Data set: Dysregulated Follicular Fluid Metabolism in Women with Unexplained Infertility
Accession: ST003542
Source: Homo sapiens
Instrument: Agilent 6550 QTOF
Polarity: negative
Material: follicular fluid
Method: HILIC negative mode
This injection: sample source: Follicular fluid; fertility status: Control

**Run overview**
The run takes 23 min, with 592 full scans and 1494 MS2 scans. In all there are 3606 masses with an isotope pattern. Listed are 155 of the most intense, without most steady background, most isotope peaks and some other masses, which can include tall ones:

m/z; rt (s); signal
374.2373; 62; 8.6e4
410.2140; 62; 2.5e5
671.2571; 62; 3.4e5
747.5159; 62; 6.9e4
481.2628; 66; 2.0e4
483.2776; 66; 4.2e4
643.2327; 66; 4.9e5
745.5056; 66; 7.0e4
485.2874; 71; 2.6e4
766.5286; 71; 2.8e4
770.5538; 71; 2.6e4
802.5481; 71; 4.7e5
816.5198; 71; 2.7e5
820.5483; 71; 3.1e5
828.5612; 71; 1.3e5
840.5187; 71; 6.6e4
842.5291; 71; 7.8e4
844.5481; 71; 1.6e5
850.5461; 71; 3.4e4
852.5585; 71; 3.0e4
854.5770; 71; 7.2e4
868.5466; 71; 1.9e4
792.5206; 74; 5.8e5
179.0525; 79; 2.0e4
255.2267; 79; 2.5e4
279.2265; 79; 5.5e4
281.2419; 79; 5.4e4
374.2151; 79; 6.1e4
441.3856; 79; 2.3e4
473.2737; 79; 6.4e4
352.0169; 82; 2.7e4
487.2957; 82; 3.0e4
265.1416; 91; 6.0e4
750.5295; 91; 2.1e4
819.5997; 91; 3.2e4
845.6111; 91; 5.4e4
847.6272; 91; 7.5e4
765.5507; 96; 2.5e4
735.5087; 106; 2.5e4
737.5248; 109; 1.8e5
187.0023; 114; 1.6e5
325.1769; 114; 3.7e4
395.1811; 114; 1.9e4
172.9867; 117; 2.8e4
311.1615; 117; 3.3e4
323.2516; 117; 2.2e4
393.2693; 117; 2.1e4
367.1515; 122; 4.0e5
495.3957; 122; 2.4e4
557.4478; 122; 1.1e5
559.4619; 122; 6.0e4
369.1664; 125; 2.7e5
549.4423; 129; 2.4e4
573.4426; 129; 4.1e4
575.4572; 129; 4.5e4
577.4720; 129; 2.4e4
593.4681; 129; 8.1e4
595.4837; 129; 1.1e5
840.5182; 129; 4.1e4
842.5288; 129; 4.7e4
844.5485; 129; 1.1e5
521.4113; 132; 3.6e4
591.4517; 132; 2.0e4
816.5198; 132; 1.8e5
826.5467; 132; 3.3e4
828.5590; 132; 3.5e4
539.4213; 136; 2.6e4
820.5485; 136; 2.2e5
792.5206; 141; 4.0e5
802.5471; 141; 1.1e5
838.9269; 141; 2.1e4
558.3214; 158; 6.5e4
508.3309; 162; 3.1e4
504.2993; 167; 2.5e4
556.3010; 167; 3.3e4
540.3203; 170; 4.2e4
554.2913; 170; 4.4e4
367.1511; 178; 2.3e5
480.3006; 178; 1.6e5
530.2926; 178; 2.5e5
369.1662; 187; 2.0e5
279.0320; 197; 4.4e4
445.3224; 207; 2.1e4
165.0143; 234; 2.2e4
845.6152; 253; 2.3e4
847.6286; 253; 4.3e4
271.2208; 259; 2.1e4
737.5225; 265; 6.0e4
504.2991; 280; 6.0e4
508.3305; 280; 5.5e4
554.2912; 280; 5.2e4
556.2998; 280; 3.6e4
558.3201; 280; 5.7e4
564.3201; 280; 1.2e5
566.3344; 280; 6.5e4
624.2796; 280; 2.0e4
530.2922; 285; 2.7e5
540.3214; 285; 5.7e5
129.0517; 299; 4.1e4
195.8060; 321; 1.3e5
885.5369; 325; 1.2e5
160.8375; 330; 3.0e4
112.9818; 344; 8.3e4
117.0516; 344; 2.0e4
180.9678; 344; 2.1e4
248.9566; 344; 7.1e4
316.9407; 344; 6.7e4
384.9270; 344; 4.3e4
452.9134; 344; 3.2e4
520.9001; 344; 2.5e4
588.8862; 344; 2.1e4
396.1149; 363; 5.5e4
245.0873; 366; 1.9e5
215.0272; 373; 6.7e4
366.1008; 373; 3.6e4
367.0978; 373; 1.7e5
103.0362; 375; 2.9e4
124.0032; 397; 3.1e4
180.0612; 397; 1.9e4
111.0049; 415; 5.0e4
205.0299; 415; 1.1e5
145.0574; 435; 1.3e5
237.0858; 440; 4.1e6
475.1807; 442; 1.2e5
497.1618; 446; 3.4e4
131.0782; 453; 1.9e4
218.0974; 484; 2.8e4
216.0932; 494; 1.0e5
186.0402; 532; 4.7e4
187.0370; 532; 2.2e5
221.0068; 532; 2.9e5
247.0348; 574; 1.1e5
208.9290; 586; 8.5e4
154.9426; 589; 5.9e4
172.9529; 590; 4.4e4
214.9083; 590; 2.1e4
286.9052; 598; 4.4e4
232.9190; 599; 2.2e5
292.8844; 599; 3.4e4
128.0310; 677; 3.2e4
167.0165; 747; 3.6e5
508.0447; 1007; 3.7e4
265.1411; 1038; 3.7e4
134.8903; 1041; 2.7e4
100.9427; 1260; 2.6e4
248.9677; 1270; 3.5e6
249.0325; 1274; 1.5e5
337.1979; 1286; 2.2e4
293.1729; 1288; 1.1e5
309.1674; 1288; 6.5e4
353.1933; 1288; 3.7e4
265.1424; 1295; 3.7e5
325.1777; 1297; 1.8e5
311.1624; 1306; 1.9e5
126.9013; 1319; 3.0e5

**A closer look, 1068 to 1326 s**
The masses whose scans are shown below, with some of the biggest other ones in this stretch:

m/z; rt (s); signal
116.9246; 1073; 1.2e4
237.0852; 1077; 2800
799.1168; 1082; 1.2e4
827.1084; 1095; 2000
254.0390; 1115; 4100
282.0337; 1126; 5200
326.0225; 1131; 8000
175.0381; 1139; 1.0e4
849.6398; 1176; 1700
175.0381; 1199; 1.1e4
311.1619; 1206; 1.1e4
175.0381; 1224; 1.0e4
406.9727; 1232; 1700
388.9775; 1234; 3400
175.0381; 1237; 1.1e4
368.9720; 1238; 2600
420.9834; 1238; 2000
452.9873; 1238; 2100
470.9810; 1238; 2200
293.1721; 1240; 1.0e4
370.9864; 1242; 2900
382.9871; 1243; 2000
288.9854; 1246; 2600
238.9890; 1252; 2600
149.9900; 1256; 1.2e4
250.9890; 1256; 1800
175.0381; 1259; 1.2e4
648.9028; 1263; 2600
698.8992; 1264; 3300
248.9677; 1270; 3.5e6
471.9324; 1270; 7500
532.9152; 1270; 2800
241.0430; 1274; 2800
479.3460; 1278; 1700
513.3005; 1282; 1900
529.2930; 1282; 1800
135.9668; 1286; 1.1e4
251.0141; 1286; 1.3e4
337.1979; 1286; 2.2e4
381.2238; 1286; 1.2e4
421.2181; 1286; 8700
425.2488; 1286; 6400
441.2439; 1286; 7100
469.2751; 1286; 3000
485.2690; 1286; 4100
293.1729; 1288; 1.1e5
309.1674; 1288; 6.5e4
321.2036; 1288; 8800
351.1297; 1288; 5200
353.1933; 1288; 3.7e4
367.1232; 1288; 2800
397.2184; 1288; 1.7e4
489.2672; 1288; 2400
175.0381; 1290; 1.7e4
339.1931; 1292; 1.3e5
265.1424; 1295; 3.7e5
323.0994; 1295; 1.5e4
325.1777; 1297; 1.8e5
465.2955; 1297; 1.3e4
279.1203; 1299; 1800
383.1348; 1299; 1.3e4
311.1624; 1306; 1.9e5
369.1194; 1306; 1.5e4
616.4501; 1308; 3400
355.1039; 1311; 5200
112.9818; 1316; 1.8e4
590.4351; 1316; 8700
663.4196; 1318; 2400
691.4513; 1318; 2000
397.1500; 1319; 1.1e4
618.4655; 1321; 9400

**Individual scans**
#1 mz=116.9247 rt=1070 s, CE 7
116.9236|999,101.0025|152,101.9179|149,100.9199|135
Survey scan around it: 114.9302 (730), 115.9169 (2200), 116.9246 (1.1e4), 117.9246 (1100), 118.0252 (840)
Likely inorganic or metal-containing ion.

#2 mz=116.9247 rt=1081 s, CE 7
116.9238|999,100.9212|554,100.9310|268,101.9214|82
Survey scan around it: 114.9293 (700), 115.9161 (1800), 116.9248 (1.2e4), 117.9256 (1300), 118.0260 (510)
Likely inorganic or metal-containing ion. A better scan would help confirm this.

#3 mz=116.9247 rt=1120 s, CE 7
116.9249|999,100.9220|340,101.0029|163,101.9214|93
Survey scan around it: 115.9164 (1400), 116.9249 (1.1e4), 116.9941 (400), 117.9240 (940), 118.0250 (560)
Likely inorganic or metal-containing ion.

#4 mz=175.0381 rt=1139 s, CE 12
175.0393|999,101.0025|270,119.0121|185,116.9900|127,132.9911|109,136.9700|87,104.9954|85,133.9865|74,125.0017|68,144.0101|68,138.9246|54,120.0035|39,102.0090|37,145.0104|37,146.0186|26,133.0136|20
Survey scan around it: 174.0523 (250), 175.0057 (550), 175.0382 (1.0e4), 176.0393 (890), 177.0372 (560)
Likely calcium adduct ion: CaC4H11N2O3-. A better scan would help confirm this.

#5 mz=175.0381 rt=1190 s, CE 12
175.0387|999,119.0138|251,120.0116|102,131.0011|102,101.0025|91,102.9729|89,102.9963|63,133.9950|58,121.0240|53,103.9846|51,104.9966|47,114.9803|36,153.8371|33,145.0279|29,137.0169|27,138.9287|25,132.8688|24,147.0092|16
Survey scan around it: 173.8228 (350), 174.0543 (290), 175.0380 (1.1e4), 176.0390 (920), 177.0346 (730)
Tentative composition C10H7O3-. A better scan would help confirm this.

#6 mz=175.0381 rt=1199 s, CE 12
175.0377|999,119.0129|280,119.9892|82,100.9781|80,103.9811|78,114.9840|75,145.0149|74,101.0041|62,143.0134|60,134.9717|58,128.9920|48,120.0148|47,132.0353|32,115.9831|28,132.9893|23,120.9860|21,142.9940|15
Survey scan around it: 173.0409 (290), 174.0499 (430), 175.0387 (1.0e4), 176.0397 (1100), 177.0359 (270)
Tentative composition C10H7O3-. A better scan would help confirm this.

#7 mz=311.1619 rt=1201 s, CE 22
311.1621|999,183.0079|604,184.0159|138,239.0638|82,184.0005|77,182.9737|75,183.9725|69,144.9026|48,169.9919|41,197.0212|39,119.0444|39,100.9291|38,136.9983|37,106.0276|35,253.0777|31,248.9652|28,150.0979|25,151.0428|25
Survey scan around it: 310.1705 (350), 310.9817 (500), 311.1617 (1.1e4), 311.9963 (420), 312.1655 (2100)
Tentative composition C20H23O3-. A better scan would help confirm this.

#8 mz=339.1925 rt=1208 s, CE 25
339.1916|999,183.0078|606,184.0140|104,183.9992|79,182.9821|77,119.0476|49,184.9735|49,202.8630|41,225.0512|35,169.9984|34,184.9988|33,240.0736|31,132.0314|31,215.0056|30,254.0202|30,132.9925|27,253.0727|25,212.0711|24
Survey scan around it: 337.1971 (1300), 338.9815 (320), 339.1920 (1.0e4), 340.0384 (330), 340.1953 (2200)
Tentative composition C22H27O3-. A better scan would help confirm this.

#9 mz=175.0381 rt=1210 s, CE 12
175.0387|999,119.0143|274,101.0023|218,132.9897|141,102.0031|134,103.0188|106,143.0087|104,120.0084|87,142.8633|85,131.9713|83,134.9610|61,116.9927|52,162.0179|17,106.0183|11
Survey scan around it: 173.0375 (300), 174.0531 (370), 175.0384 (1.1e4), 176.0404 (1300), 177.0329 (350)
Likely calcium adduct ion: CaC4H11N2O3-.

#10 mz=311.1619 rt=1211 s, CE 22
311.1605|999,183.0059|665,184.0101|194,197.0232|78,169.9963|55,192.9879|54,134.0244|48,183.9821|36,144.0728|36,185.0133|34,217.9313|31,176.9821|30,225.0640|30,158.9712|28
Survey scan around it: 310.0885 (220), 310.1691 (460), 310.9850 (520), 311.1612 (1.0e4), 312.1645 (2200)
Tentative composition C20H23O3-. A better scan would help confirm this.

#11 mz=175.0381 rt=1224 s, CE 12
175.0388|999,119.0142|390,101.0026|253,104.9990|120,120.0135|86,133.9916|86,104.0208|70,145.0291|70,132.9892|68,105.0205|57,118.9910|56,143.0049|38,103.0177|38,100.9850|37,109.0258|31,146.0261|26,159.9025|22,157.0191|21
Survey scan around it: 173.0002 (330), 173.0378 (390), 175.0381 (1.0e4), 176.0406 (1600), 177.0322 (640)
Tentative composition C10H7O3-. A better scan would help confirm this.

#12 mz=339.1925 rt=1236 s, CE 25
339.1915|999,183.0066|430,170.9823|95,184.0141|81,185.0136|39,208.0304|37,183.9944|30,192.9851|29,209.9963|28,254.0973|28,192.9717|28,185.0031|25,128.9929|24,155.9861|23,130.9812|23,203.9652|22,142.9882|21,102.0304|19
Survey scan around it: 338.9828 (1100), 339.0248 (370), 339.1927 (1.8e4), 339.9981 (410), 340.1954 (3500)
Tentative composition C22H27O3-. A better scan would help confirm this.

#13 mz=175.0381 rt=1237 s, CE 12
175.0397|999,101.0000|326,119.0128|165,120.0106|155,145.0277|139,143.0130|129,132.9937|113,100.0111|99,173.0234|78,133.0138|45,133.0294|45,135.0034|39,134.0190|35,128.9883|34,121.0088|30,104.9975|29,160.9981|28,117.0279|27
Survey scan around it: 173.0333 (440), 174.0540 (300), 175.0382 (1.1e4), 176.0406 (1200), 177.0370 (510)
Composition C10H7O3-; not identified further. A better scan would help confirm this.

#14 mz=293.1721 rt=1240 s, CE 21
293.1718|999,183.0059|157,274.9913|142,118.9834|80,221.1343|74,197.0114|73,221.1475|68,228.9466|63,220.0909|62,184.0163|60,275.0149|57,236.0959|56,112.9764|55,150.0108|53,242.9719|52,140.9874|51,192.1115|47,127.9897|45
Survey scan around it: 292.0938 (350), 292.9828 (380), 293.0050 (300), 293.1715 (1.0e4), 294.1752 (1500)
Tentative composition C17H25O4-. A better scan would help confirm this.

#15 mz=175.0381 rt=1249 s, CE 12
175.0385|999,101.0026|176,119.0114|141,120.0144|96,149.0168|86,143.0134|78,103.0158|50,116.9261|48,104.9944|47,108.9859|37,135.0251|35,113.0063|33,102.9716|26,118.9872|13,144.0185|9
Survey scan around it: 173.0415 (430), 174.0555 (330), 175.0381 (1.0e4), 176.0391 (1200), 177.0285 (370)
Composition C10H7O3-; not identified further. A better scan would help confirm this.

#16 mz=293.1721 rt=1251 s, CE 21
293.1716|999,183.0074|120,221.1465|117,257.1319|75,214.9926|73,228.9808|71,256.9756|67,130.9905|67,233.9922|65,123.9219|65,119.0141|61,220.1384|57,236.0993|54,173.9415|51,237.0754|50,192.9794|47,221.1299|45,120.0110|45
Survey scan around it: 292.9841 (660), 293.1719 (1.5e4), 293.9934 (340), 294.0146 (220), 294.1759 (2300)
Tentative composition C17H25O4-. A better scan would help confirm this.

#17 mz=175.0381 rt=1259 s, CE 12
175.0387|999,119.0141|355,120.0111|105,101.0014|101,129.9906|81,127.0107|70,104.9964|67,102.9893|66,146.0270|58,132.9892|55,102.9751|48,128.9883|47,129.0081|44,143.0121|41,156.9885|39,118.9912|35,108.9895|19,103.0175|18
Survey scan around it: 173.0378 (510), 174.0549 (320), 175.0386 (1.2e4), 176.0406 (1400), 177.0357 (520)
Likely calcium adduct ion: CaC4H11N2O3-. A better scan would help confirm this.

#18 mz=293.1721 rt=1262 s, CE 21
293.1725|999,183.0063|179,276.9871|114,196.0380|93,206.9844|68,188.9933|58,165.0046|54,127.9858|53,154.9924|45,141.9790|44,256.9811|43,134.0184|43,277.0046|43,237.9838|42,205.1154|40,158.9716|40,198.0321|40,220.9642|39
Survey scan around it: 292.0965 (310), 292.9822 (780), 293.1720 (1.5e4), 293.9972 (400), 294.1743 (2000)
Tentative composition C17H25O4-. A better scan would help confirm this.

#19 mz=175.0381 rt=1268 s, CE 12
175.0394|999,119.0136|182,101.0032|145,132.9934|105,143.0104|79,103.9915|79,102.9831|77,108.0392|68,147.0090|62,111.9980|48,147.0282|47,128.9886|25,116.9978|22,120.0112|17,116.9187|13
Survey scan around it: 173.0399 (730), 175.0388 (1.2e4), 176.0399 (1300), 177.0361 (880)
Likely calcium adduct ion: CaC4H11N2O3-.

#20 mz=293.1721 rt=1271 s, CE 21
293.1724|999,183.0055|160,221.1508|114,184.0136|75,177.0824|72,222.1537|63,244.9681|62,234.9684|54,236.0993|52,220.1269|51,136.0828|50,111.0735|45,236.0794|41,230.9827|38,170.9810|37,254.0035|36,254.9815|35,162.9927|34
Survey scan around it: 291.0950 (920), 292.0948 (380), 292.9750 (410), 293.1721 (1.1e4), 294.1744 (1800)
Tentative composition C17H25O4-. A better scan would help confirm this.

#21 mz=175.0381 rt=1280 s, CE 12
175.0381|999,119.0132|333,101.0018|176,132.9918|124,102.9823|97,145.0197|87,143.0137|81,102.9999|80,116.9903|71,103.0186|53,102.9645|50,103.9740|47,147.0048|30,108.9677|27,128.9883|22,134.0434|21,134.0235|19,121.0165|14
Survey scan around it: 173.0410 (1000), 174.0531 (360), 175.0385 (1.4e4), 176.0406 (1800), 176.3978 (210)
Likely calcium adduct ion: CaC4H11N2O3-.

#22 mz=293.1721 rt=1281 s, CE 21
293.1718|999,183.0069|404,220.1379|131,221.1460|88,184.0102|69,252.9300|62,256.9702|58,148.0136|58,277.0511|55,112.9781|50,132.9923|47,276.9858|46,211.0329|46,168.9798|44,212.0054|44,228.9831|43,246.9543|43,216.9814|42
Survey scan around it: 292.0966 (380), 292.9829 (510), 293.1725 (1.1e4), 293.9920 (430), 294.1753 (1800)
Tentative composition C17H25O4-. A better scan would help confirm this.

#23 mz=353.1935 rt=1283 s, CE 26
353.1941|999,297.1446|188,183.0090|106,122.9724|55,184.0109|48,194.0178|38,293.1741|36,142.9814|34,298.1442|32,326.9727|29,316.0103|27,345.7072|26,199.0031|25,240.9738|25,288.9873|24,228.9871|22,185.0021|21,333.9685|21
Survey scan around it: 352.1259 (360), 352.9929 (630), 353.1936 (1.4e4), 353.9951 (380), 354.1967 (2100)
Tentative composition C19H29O6-. Another ion of the same compound would help confirm this.

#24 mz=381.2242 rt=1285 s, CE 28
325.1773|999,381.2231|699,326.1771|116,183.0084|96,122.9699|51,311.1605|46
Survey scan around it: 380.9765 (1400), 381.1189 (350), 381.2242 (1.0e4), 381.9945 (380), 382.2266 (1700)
Tentative composition C21H33O6-. A better scan would help confirm this. Some main peaks are unassigned, so the spectrum may be mixed.

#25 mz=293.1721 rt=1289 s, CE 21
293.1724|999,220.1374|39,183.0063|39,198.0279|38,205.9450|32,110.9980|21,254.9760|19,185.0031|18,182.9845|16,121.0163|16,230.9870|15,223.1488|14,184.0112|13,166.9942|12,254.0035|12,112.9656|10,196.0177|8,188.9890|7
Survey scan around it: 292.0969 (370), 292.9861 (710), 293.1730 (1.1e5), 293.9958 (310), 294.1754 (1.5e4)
Tentative composition C17H25O4-. A better scan would help confirm this.

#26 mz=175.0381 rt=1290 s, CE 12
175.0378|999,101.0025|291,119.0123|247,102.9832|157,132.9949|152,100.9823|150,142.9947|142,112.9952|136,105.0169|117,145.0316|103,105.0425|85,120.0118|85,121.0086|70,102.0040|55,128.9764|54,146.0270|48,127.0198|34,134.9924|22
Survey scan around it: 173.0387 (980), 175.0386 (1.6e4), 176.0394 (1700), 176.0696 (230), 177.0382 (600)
Likely calcium adduct ion: CaC4H11N2O3-. A better scan would help confirm this.

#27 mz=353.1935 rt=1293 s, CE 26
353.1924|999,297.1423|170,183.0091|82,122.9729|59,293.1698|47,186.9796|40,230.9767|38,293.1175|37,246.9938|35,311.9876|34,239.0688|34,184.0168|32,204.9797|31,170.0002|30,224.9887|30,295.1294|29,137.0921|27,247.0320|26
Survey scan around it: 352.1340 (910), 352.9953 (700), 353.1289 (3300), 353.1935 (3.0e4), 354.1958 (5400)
Tentative composition C19H29O6-. Another ion of the same compound would help confirm this.

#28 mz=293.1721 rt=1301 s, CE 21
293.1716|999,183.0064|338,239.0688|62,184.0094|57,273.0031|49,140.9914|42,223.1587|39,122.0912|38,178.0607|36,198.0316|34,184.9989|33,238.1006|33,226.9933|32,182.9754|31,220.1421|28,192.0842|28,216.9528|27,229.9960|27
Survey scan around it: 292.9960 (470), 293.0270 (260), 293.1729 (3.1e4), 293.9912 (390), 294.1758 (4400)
Tentative composition C17H25O4-. A better scan would help confirm this.

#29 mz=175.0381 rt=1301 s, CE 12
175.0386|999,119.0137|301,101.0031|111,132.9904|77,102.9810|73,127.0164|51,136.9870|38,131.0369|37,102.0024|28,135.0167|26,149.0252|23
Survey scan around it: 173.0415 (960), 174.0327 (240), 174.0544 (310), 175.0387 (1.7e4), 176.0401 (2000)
Likely calcium adduct ion: CaC4H11N2O3-.

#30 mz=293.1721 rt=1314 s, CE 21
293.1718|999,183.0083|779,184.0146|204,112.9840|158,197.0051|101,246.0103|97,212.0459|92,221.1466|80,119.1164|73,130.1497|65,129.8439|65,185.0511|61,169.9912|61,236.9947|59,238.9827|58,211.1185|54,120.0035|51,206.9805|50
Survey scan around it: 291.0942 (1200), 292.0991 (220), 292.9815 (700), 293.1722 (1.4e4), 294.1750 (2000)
Tentative composition C17H25O4-. A better scan would help confirm this. Some main peaks are unassigned, so the spectrum may be mixed.

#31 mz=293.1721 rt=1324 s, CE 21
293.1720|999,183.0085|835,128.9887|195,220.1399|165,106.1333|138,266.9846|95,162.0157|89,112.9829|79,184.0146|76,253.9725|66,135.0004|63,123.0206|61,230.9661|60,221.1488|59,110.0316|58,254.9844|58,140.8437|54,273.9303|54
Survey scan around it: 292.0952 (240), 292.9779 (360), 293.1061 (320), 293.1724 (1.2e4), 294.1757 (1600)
Tentative composition C17H25O4-. A better scan would help confirm this. Some main peaks are unassigned, so the spectrum may be mixed.

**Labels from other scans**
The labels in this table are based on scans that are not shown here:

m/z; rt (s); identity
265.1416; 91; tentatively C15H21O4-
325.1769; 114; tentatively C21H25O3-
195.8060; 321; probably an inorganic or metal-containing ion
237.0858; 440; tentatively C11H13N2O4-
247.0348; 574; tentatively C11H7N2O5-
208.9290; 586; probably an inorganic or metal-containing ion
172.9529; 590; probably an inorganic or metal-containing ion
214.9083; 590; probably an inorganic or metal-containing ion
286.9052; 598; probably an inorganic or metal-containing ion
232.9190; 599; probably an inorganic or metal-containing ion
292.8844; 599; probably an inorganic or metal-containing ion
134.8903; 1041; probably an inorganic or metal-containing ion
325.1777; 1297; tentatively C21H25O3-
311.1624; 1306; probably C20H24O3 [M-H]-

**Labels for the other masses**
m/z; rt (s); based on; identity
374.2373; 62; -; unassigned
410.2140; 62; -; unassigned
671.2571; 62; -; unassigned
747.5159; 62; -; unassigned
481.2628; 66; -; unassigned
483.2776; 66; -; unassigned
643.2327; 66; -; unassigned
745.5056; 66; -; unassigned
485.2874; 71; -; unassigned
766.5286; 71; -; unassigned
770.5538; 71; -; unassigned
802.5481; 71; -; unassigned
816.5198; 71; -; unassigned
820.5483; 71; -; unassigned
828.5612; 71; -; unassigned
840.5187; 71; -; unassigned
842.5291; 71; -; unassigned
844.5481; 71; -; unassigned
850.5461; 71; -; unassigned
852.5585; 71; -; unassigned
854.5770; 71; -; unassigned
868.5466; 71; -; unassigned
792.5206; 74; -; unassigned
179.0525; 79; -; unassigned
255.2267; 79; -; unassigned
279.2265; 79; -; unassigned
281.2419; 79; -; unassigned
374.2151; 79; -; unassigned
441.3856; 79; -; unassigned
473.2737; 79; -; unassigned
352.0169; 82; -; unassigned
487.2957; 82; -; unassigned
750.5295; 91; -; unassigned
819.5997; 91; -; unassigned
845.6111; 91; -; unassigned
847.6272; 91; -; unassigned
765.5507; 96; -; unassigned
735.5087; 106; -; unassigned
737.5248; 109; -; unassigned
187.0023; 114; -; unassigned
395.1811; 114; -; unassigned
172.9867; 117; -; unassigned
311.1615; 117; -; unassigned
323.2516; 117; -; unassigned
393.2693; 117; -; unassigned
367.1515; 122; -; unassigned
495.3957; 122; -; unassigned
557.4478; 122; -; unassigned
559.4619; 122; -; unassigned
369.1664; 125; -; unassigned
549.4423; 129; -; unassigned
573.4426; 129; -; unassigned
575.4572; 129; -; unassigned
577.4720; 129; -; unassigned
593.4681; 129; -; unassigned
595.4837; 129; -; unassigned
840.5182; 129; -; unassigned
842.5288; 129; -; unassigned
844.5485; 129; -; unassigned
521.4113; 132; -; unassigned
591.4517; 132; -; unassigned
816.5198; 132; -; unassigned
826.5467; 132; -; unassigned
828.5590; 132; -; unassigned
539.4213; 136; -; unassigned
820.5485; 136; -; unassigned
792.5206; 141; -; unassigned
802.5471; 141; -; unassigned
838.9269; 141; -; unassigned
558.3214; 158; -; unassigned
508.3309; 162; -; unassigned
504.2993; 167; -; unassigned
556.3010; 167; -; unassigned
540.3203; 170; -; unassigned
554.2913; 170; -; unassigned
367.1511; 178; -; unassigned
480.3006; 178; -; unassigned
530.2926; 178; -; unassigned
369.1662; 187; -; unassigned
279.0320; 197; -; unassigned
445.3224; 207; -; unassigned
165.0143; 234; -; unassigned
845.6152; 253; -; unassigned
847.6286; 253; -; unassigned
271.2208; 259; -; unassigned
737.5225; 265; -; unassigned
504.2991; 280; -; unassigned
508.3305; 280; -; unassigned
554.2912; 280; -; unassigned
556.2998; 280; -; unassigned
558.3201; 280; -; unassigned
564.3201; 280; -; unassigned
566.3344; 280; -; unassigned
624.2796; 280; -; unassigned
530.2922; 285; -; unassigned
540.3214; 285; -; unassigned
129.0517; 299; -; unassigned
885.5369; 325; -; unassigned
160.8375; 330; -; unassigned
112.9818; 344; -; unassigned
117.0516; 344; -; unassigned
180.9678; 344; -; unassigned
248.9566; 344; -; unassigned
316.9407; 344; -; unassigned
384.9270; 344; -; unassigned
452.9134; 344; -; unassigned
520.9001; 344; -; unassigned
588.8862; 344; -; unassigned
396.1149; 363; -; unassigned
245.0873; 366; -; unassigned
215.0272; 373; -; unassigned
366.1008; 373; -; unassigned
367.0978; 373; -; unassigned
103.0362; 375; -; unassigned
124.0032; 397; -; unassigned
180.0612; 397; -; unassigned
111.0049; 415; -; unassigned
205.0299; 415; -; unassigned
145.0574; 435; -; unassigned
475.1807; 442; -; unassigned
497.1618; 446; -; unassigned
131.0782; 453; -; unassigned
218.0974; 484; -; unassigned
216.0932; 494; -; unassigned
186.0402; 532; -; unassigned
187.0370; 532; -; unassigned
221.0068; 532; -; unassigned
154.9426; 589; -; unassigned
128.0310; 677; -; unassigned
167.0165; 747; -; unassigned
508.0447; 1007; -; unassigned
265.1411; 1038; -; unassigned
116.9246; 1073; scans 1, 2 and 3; probably an inorganic or metal-containing ion
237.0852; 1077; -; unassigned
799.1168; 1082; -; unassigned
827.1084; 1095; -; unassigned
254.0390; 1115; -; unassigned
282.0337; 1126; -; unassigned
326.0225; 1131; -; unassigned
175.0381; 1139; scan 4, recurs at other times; probably a calcium adduct ion (perhaps background, or a peak's tail)
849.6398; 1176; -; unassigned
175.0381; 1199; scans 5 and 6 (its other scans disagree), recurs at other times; tentatively C10H7O3- (perhaps background, or a peak's tail)
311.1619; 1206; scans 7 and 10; tentatively C20H23O3-
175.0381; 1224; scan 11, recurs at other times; tentatively C10H7O3- (perhaps background, or a peak's tail)
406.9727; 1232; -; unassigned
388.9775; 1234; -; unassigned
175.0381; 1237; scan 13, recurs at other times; probably C10H7O3- (perhaps background, or a peak's tail)
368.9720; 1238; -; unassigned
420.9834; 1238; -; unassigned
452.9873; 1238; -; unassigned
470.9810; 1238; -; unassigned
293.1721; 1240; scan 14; tentatively C17H25O4-
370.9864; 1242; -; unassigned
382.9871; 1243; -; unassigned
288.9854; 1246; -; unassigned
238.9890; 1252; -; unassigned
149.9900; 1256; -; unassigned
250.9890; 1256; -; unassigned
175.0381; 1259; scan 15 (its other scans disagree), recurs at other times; probably C10H7O3- (perhaps background, or a peak's tail)
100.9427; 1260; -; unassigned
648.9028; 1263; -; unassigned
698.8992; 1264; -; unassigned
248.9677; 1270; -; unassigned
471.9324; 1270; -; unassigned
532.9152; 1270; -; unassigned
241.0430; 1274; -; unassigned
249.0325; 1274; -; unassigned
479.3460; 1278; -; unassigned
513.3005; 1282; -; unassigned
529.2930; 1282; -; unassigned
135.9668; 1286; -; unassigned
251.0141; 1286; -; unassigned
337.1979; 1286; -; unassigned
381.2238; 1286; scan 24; tentatively C21H33O6- (the spectrum may be mixed)
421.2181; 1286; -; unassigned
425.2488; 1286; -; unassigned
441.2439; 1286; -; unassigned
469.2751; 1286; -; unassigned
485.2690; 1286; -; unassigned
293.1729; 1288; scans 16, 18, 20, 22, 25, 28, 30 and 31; tentatively C17H25O4-
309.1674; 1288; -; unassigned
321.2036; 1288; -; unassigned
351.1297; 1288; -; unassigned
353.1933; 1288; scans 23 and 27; tentatively C19H29O6-
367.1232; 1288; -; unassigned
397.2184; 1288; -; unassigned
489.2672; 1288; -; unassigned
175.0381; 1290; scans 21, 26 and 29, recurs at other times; probably a calcium adduct ion (perhaps background, or a peak's tail)
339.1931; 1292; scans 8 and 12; tentatively C22H27O3-
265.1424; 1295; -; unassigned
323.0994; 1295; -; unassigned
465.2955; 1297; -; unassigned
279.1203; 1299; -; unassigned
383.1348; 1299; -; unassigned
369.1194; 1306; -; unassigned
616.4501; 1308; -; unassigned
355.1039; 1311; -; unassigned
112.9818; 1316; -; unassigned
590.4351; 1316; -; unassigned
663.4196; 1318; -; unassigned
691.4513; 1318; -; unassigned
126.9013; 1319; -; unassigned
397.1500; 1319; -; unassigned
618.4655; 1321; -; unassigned